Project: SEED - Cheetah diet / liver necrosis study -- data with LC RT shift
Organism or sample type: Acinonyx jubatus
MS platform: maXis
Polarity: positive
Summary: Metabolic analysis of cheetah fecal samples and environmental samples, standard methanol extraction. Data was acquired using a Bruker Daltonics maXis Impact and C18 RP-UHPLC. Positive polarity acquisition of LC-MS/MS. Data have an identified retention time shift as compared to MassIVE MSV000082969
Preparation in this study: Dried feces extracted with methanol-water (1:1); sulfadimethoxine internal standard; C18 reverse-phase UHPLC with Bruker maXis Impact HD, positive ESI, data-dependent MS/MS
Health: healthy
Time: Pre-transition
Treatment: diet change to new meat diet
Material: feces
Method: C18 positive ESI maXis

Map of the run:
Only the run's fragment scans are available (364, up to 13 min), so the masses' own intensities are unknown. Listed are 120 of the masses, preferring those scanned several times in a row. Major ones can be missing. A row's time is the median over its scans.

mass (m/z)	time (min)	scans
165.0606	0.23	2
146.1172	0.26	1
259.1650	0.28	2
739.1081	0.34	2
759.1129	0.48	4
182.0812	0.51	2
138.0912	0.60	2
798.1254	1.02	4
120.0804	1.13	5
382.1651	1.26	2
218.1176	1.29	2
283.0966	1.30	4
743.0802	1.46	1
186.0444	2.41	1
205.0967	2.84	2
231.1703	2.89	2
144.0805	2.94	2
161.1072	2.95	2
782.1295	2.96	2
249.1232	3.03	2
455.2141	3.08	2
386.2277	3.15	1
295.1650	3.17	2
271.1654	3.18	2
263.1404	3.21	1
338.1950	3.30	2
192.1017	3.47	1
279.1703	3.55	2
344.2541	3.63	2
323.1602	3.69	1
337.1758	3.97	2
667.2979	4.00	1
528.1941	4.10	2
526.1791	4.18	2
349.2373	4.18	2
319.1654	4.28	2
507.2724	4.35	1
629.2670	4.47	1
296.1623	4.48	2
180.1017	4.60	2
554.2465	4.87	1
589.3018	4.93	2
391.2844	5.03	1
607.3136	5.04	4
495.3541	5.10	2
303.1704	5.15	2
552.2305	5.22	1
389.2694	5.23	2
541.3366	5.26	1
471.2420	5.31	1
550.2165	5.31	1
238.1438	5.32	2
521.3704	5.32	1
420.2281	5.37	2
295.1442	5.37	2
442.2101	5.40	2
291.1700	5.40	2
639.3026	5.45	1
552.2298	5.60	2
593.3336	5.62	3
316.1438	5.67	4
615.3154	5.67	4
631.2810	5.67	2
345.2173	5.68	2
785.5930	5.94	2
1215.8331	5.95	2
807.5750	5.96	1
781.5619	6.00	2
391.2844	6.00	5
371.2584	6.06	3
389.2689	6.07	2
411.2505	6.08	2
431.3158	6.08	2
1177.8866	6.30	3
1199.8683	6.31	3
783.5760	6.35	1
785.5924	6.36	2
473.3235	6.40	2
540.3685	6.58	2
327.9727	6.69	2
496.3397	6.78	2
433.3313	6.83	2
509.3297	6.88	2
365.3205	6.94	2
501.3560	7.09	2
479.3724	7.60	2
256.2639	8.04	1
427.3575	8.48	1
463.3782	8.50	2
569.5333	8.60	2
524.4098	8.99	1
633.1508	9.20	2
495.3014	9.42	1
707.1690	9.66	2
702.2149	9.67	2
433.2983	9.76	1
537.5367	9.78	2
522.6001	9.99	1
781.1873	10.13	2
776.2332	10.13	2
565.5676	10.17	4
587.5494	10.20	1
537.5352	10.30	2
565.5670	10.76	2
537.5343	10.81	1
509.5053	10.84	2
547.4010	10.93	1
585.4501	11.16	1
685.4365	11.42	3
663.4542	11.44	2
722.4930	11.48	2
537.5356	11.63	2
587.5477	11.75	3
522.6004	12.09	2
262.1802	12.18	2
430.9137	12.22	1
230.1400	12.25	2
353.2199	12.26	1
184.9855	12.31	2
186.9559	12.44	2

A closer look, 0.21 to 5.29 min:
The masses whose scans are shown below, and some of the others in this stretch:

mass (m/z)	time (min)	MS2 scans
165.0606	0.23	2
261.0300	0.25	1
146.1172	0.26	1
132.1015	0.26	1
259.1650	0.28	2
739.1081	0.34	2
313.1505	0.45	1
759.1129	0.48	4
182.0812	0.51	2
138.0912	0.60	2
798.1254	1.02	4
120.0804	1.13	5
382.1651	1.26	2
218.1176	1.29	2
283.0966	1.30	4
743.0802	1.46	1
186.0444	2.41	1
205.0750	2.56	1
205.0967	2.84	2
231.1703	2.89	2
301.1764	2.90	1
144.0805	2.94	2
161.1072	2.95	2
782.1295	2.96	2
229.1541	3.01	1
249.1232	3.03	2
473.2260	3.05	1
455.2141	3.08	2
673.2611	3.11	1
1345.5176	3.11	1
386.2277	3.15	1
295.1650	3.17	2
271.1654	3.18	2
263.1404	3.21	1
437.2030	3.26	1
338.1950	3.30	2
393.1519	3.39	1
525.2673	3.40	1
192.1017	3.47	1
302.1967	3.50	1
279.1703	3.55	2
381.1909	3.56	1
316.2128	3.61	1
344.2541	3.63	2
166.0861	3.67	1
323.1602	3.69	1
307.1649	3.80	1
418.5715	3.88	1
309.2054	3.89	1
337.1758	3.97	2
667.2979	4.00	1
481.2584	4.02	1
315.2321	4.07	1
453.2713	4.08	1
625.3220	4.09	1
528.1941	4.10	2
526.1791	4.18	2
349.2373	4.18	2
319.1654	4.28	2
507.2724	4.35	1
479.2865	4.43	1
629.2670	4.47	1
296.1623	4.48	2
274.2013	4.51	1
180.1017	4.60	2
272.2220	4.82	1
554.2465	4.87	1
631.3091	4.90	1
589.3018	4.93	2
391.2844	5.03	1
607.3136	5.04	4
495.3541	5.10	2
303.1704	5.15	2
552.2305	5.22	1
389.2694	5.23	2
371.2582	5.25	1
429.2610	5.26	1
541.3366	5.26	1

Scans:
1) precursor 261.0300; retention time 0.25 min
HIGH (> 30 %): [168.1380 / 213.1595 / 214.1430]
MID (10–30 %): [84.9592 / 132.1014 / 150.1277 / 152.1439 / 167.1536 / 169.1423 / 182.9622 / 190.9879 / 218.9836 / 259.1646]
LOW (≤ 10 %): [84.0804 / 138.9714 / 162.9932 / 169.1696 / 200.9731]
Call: Likely inorganic or metal-containing ion. This scan alone may not settle the call. Confidence 0.78.

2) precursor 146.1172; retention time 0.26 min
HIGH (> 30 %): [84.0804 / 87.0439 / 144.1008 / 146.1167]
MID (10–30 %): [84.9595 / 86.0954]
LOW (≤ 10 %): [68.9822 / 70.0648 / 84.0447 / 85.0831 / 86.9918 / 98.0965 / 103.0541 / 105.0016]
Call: Tentatively Acetylcholine, CC(=O)OCC[N+](C)(C)C (C7H16NO2, [M]+). This scan alone may not settle the call. Confidence 0.53.
Candidates for C7H16NO2 [M]+, with the chance of each:
Acetylcholine, CC(=O)OCC[N+](C)(C)C: 0.53
Deoxycarnitine, C[N+](C)(C)CCCC(=O)O: 0.09
something else: 0.38
Peak assignments:
70.0648 C4H8N+
84.0447 C4H6NO+
84.0804 C5H10N+
86.0954 C5H12N+
87.0439 C4H7O2+
98.0965 C6H12N+
146.1167 C7H16NO2+ (precursor)

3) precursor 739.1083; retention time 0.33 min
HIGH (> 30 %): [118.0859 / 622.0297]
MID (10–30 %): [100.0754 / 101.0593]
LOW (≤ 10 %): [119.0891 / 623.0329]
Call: Low-mass fragments fit 118.0859 C5H12NO2+, 101.0593 C5H9O2+, 100.0754 C5H10NO+.

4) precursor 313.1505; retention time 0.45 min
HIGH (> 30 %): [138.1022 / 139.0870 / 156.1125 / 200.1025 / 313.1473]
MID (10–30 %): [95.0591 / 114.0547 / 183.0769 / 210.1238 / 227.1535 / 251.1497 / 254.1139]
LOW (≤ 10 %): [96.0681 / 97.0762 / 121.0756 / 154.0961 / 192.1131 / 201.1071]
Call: Low-mass fragments fit 156.1125 C7H14N3O+, 139.0870 C7H11N2O+, 138.1022 C7H12N3+, 121.0756 C7H9N2+, 114.0547 C5H8NO2+, 97.0762 C5H9N2+. Candidate ion formulas, none certain: C13H21N4O5+, score 0.28.

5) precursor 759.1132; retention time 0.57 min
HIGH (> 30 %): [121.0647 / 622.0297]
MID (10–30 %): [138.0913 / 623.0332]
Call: Low-mass fragments fit 138.0913 C8H12NO+, 121.0647 C8H9O+.

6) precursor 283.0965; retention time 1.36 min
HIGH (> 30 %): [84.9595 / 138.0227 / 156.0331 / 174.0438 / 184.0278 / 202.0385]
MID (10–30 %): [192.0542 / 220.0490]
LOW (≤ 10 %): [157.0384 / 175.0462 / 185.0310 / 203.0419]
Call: Reads as calcium adduct ion (CaC11H19N2O4+). Confidence 0.78.

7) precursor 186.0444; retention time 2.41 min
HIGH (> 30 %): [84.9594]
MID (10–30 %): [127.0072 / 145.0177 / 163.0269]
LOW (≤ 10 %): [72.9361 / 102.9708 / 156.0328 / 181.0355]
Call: Reads as calcium adduct ion (CaC6H12NO3+). Confidence 0.84.

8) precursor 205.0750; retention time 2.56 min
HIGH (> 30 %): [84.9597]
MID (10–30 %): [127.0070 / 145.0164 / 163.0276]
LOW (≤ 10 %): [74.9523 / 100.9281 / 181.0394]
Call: Reads as calcium adduct ion (CaC7H17O4+). Confidence 0.52.

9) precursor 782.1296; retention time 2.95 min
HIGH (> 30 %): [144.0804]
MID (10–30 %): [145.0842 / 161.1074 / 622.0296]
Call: Low-mass fragments fit 161.1074 C10H13N2+, 144.0804 C10H10N+.

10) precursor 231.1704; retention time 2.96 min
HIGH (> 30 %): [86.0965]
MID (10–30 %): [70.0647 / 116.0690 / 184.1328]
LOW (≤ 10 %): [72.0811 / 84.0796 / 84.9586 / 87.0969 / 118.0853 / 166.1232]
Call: [M+H]+ of C11H22N2O3; a weak lead is H-Ile-Val-OH, CCC(C)C(N)C(=O)NC(C(=O)O)C(C)C or something close to it. Confidence 0.58.
Candidates for C11H22N2O3 [M+H]+, with the chance of each:
H-Ile-Val-OH, CCC(C)C(N)C(=O)NC(C(=O)O)C(C)C: 0.11
Leucylvaline, CC(C)CC(N)C(=O)NC(C(=O)O)C(C)C: 0.09
something else: 0.80
Peak assignments:
70.0647 C4H8N+
72.0811 C4H10N+
84.0796 C5H10N+
86.0965 C5H12N+
118.0853 C5H12NO2+
166.1232 C10H16NO+
184.1328 C10H18NO2+

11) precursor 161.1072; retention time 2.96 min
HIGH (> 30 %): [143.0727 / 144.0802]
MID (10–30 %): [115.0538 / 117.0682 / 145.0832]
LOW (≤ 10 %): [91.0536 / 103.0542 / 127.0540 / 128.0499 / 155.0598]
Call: Likely Tryptamine, NCCc1c[nH]c2ccccc12 (C10H12N2, [M+H]+). Confidence 0.83. Likely class: Indoles and derivatives.
Candidates for C10H12N2 [M+H]+, with the chance of each:
Tryptamine, NCCc1c[nH]c2ccccc12: 0.83
something else: 0.17
Peak assignments:
91.0536 C7H7+
103.0542 C8H7+
115.0538 C9H7+
143.0727 C10H9N+•
144.0802 C10H10N+

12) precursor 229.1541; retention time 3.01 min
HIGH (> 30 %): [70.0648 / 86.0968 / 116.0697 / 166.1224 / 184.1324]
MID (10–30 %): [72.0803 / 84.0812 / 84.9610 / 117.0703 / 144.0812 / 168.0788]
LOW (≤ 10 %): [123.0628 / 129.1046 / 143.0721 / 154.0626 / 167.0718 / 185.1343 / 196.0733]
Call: C11H21N2O3+; most likely C11H20N2O3 as [M+H]+. No structure assigned. Confidence 0.82.
Peak assignments:
70.0648 C4H8N+
72.0803 C4H10N+
84.0812 C5H10N+
86.0968 C5H12N+
116.0697 C5H10NO2+
144.0812 C10H10N+
166.1224 C10H16NO+
168.0788 C9H12O3+•
184.1324 C10H18NO2+

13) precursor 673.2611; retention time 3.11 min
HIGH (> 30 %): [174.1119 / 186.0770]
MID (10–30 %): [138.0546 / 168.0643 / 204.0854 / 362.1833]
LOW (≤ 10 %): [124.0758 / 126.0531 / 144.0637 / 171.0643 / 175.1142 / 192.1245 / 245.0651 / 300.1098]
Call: Low-mass fragments fit 138.0546 C7H8NO2+, 124.0758 C7H10NO+.

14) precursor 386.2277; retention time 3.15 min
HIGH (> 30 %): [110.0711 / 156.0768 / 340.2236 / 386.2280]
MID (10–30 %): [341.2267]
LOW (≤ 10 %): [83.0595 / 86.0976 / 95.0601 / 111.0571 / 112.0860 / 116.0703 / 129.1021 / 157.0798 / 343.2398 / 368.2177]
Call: Low-mass fragments fit 156.0768 C6H10N3O2+, 129.1021 C6H13N2O+, 110.0711 C5H8N3+, 95.0601 C5H7N2+. Often a marker: 110.0711 (histidine immonium); isomers are possible. Candidate ion formulas, none certain: C18H32N3O6+, score 0.49.

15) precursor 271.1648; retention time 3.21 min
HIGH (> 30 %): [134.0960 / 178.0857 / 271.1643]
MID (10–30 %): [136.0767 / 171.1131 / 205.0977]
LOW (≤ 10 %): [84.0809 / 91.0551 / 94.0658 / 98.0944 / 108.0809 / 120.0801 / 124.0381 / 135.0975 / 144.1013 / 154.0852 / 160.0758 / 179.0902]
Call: Ion formula probably C13H23N2O4+. Confidence 0.69.
Peak assignments:
84.0809 C5H10N+
94.0658 C6H8N+
108.0809 C7H10N+
120.0801 C8H10N+
124.0381 C6H6NO2+
134.0960 C9H12N+
144.1013 C7H14NO2+
154.0852 C8H12NO2+
160.0758 C10H10NO+
171.1131 C8H15N2O2+
178.0857 C10H12NO2+
205.0977 C11H13N2O2+
271.1643 C13H23N2O4+ (precursor)

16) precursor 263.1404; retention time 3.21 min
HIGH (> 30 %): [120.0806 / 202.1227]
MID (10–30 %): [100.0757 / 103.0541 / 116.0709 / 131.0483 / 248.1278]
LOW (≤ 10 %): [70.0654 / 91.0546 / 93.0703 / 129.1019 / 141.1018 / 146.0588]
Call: Low-mass fragments fit 129.1019 C6H13N2O+, 120.0806 C8H10N+, 116.0709 C5H10NO2+, 103.0541 C8H7+, 100.0757 C5H10NO+, 91.0546 C7H7+, 70.0654 C4H8N+. Often a marker: 120.0806 (phenylalanine immonium); isomers are possible.

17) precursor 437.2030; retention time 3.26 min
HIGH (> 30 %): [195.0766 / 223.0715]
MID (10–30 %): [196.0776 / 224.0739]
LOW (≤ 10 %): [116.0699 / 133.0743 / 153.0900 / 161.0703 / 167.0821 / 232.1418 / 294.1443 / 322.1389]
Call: Ion formula probably C20H29N4O7+. Confidence 0.58.
Peak assignments:
116.0699 C5H10NO2+
153.0900 C9H13O2+
161.0703 C9H9N2O+
167.0821 C8H11N2O2+
195.0766 C9H11N2O3+
223.0715 C10H11N2O4+
294.1443 C14H20N3O4+
322.1389 C15H20N3O5+

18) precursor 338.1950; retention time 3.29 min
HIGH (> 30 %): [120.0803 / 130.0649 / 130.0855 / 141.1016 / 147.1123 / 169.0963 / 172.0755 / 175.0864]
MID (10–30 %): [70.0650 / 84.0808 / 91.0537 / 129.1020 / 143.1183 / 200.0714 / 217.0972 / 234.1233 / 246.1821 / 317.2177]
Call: Low-mass fragments fit 147.1123 C6H15N2O2+, 130.0649 C9H8N+, 129.1020 C6H13N2O+, 120.0803 C8H10N+, 91.0537 C7H7+, 84.0808 C5H10N+, 70.0650 C4H8N+. Often a marker: 130.0649 (indole methylene), 120.0803 (phenylalanine immonium), 91.0537 (benzyl or tropylium); isomers are possible.

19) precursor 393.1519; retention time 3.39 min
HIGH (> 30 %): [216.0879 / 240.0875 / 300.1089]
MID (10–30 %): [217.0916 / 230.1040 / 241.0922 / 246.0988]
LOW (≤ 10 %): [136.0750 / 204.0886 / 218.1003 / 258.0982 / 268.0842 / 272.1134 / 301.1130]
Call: Tentatively COC(=O)NC(C(=O)OC)C(O)Cc1c(C)nc2n(C)c3nc[nH]c3c(=O)n12 (C16H20N6O6, [M+H]+). Confidence 0.65.
Candidates for C16H20N6O6 [M+H]+, with the chance of each:
COC(=O)NC(C(=O)OC)C(O)Cc1c(C)nc2n(C)c3nc[nH]c3c(=O)n12: 0.65
COC(=O)NC(CC(O)c1c(C)nc2n(C)c3nc[nH]c3c(=O)n12)C(=O)OC (in silico): 0.03
something else: 0.32
Peak assignments:
136.0750 C8H10NO+
216.0879 C10H10N5O+
230.1040 C11H12N5O+
240.0875 C12H10N5O+
246.0988 C11H12N5O2+
258.0982 C12H12N5O2+
300.1089 C14H14N5O3+

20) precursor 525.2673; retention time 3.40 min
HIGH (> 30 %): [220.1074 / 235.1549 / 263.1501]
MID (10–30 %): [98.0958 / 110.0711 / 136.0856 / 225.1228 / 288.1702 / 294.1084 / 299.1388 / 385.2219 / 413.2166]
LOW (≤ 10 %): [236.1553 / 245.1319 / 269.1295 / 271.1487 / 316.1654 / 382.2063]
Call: Low-mass fragments fit 110.0711 C5H8N3+, 98.0958 C6H12N+. Often a marker: 110.0711 (histidine immonium); isomers are possible.

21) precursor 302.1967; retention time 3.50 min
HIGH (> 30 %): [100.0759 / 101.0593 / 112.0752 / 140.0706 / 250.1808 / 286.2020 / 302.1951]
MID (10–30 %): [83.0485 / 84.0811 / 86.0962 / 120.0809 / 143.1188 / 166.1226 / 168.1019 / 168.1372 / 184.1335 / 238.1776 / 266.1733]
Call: Ion formula probably C15H28NO5+. This scan alone may not settle the call. Confidence 0.72.
Peak assignments:
83.0485 C5H7O+
84.0811 C5H10N+
86.0962 C5H12N+
100.0759 C5H10NO+
101.0593 C5H9O2+
112.0752 C6H10NO+
120.0809 C8H10N+
140.0706 C7H10NO2+
166.1226 C10H16NO+
168.1019 C9H14NO2+
168.1372 C10H18NO+
184.1335 C10H18NO2+
302.1951 C15H28NO5+ (precursor)

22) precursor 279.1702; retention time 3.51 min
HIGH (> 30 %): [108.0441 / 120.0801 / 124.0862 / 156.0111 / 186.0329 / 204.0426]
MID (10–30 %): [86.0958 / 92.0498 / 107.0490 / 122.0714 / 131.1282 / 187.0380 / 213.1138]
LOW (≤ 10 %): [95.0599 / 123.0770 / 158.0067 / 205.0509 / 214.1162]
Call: Ion formula probably C15H23N2O3+. Some main peaks are unassigned, so the spectrum may be mixed.

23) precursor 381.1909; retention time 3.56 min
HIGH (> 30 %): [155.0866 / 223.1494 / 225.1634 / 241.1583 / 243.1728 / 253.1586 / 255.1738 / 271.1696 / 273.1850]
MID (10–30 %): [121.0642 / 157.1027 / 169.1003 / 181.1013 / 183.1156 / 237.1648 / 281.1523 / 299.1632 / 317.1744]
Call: Precursor loses CH2O2 + H2O to 317.1744. Candidate ion formulas, none certain: C20H29O7+, score 0.62. The first would be C20H28O7 as [M+H]+. Assuming C20H29O7+: assigned ions: 317.1744 C19H25O4+, 299.1632 C19H23O3+, 281.1523 C19H21O2+, 273.1850 C18H25O2+, 271.1696 C18H23O2+, 255.1738 C18H23O+, 253.1586 C18H21O+, 241.1583 C17H21O+, 225.1634 C17H21+, 183.1156 C14H15+, 181.1013 C14H13+, 169.1003 C13H13+, 121.0642 C8H9O+.

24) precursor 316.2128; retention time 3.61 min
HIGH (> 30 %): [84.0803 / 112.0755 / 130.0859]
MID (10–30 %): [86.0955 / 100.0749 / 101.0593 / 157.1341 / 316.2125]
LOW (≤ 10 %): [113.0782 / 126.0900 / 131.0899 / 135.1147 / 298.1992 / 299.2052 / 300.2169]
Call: Ion formula probably C16H30NO5+. Confidence 0.82.
Peak assignments:
84.0803 C5H10N+
86.0955 C5H12N+
100.0749 C5H10NO+
101.0593 C5H9O2+
112.0755 C6H10NO+
130.0859 C6H12NO2+
316.2125 C16H30NO5+ (precursor)

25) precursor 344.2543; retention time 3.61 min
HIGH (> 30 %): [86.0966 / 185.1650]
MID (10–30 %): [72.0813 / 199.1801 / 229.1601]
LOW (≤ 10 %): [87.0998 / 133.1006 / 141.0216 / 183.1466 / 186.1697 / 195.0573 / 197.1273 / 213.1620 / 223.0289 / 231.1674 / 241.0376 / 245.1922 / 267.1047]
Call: [M+H]+ of C17H33N3O4; a weak lead is Leu-Val-Ile, CCC(C)C(NC(=O)C(NC(=O)C(N)CC(C)C)C(C)C)C(=O)O or something close to it. Confidence 0.50.
Peak assignments:
72.0813 C4H10N+
86.0966 C5H12N+
133.1006 C10H13+
185.1650 C10H21N2O+
197.1273 C10H17N2O2+
199.1801 C11H23N2O+

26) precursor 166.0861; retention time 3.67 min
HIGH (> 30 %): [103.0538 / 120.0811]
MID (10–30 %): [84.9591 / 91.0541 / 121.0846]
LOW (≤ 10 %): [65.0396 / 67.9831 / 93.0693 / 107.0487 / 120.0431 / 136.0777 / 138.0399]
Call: Likely Phenylalanine, NC(Cc1ccccc1)C(=O)O or a close isomer (C9H11NO2, [M+H]+). Confidence 0.71.
Candidates for C9H11NO2 [M+H]+, with the chance of each:
Phenylalanine, NC(Cc1ccccc1)C(=O)O: 0.45
something else: 0.55
Peak assignments:
91.0541 C7H7+
93.0693 C7H9+
103.0538 C8H7+
107.0487 C7H7O+
120.0811 C8H10N+

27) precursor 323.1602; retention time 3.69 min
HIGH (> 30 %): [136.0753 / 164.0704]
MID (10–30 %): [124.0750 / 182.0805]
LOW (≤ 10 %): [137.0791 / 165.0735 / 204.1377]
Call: Ion formula probably C16H23N2O5+. Confidence 0.51.
Peak assignments:
124.0750 C7H10NO+
136.0753 C8H10NO+
164.0704 C9H10NO2+
182.0805 C9H12NO3+
204.1377 C13H18NO+

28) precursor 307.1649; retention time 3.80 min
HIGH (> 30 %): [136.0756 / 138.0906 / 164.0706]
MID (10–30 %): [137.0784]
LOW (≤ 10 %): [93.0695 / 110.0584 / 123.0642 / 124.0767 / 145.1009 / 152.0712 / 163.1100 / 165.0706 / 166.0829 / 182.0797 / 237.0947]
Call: The ion is C16H23N2O4+. This scan alone may not settle the call. Confidence 0.90.
Peak assignments:
93.0695 C7H9+
123.0642 C4H11O4+
136.0756 C8H10NO+
138.0906 C8H12NO+
145.1009 C11H13+
152.0712 C8H10NO2+
164.0706 C9H10NO2+
165.0706 C13H9+

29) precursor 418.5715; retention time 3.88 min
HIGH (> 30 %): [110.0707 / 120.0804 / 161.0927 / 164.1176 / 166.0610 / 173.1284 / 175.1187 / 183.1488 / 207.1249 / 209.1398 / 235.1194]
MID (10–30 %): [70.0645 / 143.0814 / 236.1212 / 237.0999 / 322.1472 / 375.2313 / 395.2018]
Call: Low-mass fragments fit 173.1284 C8H17N2O2+, 164.1176 C9H14N3+, 143.0814 C6H11N2O2+, 120.0804 C8H10N+, 110.0707 C5H8N3+, 70.0645 C4H8N+. Often a marker: 120.0804 (phenylalanine immonium), 110.0707 (histidine immonium), 70.0645 (proline immonium); isomers are possible.

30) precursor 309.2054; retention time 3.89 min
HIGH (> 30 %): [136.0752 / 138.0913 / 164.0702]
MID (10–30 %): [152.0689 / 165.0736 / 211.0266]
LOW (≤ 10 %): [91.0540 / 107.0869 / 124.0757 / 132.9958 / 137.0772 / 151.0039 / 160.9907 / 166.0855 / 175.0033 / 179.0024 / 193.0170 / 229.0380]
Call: Low-mass fragments fit 91.0540 C7H7+.

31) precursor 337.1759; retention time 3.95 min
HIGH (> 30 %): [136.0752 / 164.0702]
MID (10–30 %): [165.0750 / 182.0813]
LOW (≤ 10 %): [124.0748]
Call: Ion formula probably C17H25N2O5+. Confidence 0.54.
Peak assignments:
124.0748 C7H10NO+
136.0752 C8H10NO+
164.0702 C9H10NO2+
182.0813 C9H12NO3+

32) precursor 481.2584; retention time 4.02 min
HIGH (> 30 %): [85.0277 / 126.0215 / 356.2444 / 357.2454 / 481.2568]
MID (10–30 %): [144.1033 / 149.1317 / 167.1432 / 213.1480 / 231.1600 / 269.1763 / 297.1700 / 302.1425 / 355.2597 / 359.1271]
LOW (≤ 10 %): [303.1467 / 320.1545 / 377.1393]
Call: C21H41N2O8S+; most likely C21H40N2O8S as [M+H]+. No structure assigned. Confidence 0.94. Likely class: Fatty Acyls.
Candidates for C21H40N2O8S [M+H]+, with the chance of each:
C[N+](C)(C)CC(CC(=O)[O-])OC(=O)CCCCCCCCCCC(=O)NCCS(=O)(=O)O (in silico): 0.22
something else: 0.78
Peak assignments:
85.0277 C4H5O2+
126.0215 C2H8NO3S+
149.1317 C11H17+
167.1432 C11H19O+
213.1480 C12H21O3+
269.1763 C18H23NO+•
297.1700 C16H25O5+
302.1425 C14H24NO4S+
355.2597 C19H35N2O4+
481.2568 C21H41N2O8S+ (precursor)

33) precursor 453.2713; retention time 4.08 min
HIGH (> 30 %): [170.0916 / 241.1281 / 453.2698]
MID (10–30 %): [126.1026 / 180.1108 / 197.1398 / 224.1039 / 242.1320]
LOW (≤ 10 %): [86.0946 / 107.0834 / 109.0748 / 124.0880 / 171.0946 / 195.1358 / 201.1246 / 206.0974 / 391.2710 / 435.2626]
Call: C22H37N4O6+; most likely C22H36N4O6 as [M+H]+. No structure assigned. Confidence 0.98.
Candidates for C22H36N4O6 [M+H]+, with the chance of each:
Cn1cncc1CC(NC(=O)CCNC(=O)CCCCCCCCCCC(=O)O)C(=O)O (in silico): 0.22
something else: 0.78
Peak assignments:
126.1026 C6H12N3+
170.0916 C7H12N3O2+
197.1398 C9H17N4O+
224.1039 C12H16O4+•
391.2710 C21H35N4O3+
453.2698 C22H37N4O6+ (precursor)

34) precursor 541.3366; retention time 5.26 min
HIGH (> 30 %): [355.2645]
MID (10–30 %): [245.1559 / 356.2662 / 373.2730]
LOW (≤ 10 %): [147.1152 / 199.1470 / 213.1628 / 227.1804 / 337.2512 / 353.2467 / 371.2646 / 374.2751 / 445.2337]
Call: Ion formula probably C29H49O9+. This scan alone may not settle the call. Some main peaks are unassigned, so the spectrum may be mixed.

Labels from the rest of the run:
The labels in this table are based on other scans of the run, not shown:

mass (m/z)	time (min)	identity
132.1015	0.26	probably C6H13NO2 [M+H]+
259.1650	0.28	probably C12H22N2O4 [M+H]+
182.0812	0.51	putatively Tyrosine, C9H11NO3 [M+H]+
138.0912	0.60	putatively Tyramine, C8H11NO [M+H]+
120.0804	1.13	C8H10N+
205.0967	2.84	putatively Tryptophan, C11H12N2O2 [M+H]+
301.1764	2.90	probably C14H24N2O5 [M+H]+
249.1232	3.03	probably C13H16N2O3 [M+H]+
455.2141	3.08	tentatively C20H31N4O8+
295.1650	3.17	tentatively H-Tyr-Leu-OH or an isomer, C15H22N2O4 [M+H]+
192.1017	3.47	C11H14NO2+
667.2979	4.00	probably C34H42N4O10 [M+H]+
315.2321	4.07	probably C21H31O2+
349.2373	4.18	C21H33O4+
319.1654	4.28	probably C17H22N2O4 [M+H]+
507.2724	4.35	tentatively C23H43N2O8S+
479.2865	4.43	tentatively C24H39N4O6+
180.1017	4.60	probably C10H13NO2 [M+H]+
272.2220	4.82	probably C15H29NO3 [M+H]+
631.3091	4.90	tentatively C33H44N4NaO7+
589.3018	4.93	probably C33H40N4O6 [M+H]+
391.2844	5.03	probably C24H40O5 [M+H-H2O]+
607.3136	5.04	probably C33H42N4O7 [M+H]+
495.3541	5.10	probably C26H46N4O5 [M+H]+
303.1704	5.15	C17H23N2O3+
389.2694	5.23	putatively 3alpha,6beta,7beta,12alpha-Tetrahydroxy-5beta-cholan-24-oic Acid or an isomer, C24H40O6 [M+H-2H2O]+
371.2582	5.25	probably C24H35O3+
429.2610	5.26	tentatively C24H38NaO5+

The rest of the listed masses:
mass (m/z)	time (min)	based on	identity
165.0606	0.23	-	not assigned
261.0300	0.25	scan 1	probably an inorganic or metal-containing ion
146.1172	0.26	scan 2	tentatively Acetylcholine, C7H16NO2 [M]+
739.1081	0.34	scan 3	not assigned
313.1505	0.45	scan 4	not assigned
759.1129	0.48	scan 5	not assigned
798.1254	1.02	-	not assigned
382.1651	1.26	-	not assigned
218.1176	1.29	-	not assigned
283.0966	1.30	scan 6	probably a calcium adduct ion
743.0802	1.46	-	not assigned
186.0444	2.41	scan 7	probably a calcium adduct ion
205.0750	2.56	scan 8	probably a calcium adduct ion
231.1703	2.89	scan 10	tentatively H-Ile-Val-OH or an isomer, C11H22N2O3 [M+H]+
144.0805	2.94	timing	probably [M+H-NH3]+ of the molecule that gives 161.1072 (likely Tryptamine)
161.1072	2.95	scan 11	likely Tryptamine, C10H12N2 [M+H]+
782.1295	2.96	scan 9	not assigned
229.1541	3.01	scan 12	probably C11H20N2O3 [M+H]+
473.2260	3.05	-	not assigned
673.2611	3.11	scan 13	not assigned
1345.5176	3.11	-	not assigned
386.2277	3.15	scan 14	not assigned
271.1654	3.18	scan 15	tentatively C13H23N2O4+
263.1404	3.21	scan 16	not assigned
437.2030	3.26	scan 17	tentatively C20H29N4O7+
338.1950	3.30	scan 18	not assigned
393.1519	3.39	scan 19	tentatively COC(=O)NC(C(=O)OC)C(O)Cc1c(C)nc2n(C)c3nc[nH]c3c(=O)n12, C16H20N6O6 [M+H]+
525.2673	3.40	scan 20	not assigned
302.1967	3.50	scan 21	tentatively C15H28NO5+
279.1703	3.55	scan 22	tentatively C15H23N2O3+ (the spectrum may be mixed)
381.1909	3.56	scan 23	not assigned
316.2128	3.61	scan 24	tentatively C16H30NO5+
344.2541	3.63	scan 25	tentatively Leu-Val-Ile or an isomer, C17H33N3O4 [M+H]+
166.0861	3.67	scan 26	likely Phenylalanine or an isomer, C9H11NO2 [M+H]+
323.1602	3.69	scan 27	tentatively C16H23N2O5+
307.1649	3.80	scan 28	probably C16H23N2O4+
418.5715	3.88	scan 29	not assigned
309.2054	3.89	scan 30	not assigned
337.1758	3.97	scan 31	tentatively C17H25N2O5+
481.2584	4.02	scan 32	probably C21H40N2O8S [M+H]+
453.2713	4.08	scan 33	probably C22H36N4O6 [M+H]+
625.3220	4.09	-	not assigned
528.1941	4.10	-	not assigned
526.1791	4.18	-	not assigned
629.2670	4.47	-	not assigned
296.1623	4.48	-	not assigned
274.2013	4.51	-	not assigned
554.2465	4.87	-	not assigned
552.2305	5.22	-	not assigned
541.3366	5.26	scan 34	tentatively C29H49O9+ (the spectrum may be mixed)

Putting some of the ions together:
- At 2.95 min, 2 masses probably come from one molecule, likely Tryptamine (C10H12N2): 161.1072 [M+H]+ and 144.0805 [M+H-NH3]+.